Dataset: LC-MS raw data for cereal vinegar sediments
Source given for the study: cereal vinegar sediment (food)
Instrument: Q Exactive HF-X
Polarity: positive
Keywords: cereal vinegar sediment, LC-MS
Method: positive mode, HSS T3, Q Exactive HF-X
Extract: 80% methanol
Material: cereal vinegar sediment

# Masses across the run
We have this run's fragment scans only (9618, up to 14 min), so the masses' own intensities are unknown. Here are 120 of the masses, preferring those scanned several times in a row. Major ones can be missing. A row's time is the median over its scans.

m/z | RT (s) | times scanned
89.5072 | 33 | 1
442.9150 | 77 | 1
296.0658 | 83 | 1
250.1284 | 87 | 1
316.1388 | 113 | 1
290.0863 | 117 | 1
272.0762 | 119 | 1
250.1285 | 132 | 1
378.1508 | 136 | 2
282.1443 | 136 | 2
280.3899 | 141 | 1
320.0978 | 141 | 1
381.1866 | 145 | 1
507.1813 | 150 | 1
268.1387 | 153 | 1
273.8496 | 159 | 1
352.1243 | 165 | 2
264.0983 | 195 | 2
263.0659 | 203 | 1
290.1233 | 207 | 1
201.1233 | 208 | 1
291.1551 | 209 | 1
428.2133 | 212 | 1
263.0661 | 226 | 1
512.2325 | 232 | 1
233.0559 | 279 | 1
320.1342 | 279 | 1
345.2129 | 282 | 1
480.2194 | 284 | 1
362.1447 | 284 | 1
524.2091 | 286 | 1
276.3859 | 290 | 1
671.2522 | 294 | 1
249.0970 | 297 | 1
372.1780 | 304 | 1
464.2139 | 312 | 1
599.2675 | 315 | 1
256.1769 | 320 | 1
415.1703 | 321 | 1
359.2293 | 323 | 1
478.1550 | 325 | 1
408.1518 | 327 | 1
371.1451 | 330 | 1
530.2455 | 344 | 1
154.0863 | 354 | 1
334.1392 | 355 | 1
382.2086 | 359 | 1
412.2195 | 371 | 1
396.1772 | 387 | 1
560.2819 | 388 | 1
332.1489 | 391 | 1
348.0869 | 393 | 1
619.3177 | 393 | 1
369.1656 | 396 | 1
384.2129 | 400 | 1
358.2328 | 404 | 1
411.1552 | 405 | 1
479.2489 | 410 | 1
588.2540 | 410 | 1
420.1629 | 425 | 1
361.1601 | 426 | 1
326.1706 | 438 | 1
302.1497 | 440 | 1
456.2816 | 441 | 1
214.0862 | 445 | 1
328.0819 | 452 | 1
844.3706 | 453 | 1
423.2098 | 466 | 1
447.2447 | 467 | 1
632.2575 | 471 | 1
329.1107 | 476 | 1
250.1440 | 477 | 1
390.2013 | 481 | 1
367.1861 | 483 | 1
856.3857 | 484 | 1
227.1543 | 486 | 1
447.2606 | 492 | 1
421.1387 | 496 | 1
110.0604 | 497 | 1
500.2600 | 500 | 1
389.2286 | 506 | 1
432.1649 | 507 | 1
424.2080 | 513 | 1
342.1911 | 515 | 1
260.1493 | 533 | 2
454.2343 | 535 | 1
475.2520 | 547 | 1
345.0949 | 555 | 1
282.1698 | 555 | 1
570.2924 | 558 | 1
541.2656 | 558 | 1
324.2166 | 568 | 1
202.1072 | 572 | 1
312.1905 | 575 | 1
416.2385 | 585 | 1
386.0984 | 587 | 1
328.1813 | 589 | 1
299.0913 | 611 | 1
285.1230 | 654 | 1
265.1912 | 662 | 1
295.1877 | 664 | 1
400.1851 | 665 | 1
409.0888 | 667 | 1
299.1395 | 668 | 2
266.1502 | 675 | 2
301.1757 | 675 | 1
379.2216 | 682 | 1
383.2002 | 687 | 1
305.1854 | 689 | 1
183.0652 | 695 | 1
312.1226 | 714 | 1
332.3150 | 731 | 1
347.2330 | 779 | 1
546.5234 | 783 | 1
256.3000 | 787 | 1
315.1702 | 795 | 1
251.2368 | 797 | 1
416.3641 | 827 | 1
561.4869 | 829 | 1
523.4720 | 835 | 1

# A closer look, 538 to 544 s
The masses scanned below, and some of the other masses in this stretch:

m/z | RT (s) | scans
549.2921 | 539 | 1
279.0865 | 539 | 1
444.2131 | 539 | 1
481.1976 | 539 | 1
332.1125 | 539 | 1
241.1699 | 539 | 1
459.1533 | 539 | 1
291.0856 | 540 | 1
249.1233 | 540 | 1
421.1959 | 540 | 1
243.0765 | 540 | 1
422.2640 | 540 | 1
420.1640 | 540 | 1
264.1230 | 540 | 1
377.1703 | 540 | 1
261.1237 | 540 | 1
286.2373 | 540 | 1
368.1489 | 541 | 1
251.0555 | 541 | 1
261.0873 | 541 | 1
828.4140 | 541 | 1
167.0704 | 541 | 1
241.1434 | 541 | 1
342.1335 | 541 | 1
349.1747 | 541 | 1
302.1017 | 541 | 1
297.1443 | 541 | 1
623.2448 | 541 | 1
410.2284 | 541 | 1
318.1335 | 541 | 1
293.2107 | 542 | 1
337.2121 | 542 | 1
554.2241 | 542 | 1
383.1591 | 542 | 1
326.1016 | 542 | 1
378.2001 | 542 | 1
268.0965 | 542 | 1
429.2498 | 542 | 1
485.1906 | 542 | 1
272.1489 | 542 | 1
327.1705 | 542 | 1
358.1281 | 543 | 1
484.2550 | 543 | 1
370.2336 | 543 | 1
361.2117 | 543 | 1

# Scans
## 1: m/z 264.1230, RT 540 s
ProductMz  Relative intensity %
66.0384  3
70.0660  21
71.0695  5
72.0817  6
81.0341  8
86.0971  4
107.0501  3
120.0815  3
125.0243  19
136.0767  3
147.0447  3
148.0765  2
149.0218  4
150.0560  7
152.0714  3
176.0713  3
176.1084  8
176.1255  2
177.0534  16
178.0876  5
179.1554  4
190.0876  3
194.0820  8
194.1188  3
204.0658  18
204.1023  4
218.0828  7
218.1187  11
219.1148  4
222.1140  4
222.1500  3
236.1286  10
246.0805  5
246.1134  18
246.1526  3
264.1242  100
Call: Likely formula C14H17NO4 ([M+H]+, ion C14H18NO4+). (p = 0.71)

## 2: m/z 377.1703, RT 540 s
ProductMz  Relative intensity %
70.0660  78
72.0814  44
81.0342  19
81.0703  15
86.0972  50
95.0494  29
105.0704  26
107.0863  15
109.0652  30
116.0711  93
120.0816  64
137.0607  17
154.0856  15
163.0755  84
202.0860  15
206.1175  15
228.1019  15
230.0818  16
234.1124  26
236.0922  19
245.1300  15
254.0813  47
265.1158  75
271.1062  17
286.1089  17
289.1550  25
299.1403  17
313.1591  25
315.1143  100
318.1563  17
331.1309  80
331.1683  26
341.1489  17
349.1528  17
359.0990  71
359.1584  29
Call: Likely formula C19H24N2O6 ([M+H]+, ion C19H25N2O6+). (p = 0.82)

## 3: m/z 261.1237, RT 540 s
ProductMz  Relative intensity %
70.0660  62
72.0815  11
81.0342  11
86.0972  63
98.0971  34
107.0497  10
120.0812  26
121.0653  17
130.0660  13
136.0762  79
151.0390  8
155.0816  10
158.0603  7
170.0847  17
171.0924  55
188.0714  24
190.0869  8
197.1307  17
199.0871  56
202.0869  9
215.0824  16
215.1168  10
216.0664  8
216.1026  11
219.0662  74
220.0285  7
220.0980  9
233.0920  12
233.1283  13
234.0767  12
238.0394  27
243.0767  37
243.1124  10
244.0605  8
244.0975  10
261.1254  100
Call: Likely cyclo(tyrosyl-prolyl), O=C1NC(Cc2ccc(O)cc2)C(=O)N2CCCC12 or a close isomer (C14H16N2O3, [M+H]+). (p = 0.80)

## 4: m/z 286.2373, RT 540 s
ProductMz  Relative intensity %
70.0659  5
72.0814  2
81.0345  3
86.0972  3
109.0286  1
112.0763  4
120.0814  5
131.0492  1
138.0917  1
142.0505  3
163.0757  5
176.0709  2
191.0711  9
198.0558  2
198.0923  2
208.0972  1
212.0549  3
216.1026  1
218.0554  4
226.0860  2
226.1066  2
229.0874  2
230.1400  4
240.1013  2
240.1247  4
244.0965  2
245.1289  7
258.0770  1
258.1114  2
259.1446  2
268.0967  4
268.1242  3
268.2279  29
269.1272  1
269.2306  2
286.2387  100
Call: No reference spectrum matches. Formula: undetermined. Precursor loses H2O to 268.2279. Small ions: 112.0763 C6H10NO+, 86.0972 C5H12N+, 81.0345 C5H5O+, 72.0814 C4H10N+, 70.0659 C4H8N+.

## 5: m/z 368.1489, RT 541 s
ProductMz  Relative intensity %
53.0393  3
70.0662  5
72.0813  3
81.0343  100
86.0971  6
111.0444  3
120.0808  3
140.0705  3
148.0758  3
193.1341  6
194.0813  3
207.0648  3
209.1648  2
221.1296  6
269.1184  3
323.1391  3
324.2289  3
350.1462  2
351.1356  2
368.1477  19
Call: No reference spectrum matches. Formula: undetermined. Small ions: 86.0971 C5H12N+, 81.0343 C5H5O+.

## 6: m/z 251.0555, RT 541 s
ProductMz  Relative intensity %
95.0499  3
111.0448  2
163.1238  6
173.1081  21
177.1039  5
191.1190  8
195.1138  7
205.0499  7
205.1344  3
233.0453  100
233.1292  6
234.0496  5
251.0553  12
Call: Assigned product ions: 233.0453 C12H9O5+, 205.0499 C11H9O4+. Likely formula C12H10O6 ([M+H]+, ion C12H11O6+). (p = 0.74)

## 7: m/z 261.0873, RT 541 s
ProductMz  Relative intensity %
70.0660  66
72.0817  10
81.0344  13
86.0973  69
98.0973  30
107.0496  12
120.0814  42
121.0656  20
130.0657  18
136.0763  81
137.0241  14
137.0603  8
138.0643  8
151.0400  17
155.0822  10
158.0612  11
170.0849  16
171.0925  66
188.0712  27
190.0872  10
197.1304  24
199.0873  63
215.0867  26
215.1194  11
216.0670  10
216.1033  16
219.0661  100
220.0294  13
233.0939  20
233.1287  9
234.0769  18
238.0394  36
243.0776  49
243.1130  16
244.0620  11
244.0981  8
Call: Fragments: 219.0661 C12H11O4+, 136.0763 C8H10NO+, 70.0660 C4H8N+. Ion formula C13H13N2O4+; adduct and structure open. (p = 0.97)

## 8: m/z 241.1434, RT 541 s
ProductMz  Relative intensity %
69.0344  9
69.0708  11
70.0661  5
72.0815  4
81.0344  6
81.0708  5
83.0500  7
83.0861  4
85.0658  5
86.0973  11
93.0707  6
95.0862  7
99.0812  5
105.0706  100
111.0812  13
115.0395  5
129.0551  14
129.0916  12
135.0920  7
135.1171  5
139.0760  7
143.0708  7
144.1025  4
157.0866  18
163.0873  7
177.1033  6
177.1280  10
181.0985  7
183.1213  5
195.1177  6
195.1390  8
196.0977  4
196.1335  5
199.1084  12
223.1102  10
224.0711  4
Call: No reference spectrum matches. Formula: undetermined. Small ions: 157.0866 C8H13O3+, 129.0916 C7H13O2+, 129.0551 C6H9O3+, 111.0812 C7H11O+, 105.0706 C8H9+.

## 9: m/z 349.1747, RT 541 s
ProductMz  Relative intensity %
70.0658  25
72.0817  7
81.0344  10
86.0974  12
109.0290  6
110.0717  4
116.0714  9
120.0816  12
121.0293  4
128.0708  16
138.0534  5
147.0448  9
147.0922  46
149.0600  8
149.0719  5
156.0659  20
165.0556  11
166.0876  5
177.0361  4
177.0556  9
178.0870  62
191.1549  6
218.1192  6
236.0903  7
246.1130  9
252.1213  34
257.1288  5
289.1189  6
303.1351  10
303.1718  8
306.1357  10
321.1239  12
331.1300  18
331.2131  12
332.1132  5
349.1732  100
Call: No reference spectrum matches. Formula: undetermined. Precursor loses CH2O2 to 303.1718, C2H6O to 303.1351. Small ions: 147.0922 C9H11N2+, 120.0816 C8H10N+, 86.0974 C5H12N+, 81.0344 C5H5O+, 70.0658 C4H8N+.

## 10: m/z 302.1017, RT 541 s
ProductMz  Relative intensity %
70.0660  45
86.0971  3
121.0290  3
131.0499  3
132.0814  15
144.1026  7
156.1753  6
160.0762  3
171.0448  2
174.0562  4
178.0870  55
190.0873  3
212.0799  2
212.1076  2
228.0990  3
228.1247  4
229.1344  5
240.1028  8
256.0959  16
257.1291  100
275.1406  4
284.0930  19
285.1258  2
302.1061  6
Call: Likely formula C16H15NO5 ([M+H]+, ion C16H16NO5+). (p = 0.72)

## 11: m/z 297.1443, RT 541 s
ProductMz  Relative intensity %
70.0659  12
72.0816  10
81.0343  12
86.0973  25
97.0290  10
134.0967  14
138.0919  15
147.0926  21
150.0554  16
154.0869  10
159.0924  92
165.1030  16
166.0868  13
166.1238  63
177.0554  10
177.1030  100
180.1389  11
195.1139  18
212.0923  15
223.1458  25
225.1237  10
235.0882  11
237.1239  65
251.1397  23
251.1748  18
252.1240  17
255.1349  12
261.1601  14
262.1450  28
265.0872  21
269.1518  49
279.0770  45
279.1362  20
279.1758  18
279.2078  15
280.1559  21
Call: Assigned product ions: 177.1030 C10H13N2O+, 159.0924 C10H11N2+. Tentative composition C14H21N2O5+. (p = 0.90)

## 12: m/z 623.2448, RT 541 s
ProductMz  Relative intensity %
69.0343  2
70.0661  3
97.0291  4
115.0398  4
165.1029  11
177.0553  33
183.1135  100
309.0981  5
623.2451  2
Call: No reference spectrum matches. Tentative formulas, best first: C29H39N2O13+ 0.46. Small ions: 165.1029 C9H13N2O+.

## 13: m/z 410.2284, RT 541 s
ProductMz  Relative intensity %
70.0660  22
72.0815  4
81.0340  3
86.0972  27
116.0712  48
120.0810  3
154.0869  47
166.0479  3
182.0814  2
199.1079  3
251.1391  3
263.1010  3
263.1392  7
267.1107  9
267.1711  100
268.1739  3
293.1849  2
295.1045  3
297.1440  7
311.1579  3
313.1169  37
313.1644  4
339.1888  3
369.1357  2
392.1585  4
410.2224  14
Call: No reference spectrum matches. Tentative formulas, best first: C20H32N3O6+ 0.34. Small ions: 154.0869 C8H12NO2+, 116.0712 C5H10NO2+, 86.0972 C5H12N+, 70.0660 C4H8N+.

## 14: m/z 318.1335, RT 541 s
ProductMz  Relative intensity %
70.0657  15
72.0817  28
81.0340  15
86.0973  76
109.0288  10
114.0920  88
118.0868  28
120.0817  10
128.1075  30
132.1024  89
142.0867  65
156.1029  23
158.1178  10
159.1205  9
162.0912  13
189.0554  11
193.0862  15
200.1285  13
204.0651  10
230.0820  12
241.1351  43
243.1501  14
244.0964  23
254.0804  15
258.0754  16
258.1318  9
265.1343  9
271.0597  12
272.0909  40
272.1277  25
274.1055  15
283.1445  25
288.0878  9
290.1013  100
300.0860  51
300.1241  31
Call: Tentative composition C17H20NO5+. (p = 0.52)

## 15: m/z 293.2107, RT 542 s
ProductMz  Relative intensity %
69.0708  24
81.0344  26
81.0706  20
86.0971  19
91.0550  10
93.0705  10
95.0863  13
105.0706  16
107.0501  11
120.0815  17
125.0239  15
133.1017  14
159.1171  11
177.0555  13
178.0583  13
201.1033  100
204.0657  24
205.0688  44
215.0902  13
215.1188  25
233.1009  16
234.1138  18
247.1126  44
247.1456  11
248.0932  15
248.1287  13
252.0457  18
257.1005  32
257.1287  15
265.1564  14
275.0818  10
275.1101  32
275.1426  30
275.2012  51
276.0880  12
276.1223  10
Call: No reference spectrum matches. Formula: undetermined. Precursor loses H2O to 275.2012. Small ions: 105.0706 C8H9+, 86.0971 C5H12N+, 81.0706 C6H9+, 81.0344 C5H5O+, 69.0708 C5H9+.

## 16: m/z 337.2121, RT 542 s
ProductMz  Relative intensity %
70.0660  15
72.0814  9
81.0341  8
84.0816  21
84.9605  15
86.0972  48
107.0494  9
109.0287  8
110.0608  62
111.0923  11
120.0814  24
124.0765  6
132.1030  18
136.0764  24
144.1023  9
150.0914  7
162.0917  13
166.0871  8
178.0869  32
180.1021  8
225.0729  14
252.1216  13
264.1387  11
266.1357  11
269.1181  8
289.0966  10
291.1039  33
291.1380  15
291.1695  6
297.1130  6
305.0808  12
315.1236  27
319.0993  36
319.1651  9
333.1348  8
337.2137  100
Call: Tentative composition C18H29N2O4+. This scan alone may not settle the call. (p = 0.70)

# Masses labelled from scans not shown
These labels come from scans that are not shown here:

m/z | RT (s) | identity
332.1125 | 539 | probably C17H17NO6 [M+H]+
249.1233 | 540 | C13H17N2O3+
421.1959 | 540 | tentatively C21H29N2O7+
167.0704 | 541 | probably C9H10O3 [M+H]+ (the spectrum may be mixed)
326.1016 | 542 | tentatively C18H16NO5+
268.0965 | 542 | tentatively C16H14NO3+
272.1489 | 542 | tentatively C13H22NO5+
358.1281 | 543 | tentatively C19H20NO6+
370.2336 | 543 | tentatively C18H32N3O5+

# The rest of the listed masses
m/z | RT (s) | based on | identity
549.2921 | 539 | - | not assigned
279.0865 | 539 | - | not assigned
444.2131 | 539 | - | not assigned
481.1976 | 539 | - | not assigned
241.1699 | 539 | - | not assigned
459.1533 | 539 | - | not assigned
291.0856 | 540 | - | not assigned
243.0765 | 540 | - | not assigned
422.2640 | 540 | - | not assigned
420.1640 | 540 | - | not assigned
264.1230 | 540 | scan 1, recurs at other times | probably C14H17NO4 [M+H]+ (perhaps background, or a peak's tail)
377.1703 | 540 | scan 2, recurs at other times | probably C19H24N2O6 [M+H]+ (perhaps background, or a peak's tail)
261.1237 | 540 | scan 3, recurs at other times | likely cyclo(tyrosyl-prolyl) or an isomer, C14H16N2O3 [M+H]+ (perhaps background, or a peak's tail)
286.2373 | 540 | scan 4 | not assigned
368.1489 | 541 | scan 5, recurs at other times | not assigned (perhaps background, or a peak's tail)
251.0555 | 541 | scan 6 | probably C12H10O6 [M+H]+
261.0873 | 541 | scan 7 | C13H13N2O4+
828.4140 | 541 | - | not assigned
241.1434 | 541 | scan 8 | not assigned
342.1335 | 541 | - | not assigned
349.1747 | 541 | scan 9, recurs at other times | not assigned (perhaps background, or a peak's tail)
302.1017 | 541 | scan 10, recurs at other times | probably C16H15NO5 [M+H]+ (perhaps background, or a peak's tail)
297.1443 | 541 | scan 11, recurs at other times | tentatively C14H21N2O5+ (perhaps background, or a peak's tail)
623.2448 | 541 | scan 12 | not assigned
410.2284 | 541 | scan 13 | not assigned
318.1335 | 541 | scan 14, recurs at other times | tentatively C17H20NO5+ (perhaps background, or a peak's tail)
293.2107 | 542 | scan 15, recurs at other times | not assigned (perhaps background, or a peak's tail)
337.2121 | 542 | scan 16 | tentatively C18H29N2O4+
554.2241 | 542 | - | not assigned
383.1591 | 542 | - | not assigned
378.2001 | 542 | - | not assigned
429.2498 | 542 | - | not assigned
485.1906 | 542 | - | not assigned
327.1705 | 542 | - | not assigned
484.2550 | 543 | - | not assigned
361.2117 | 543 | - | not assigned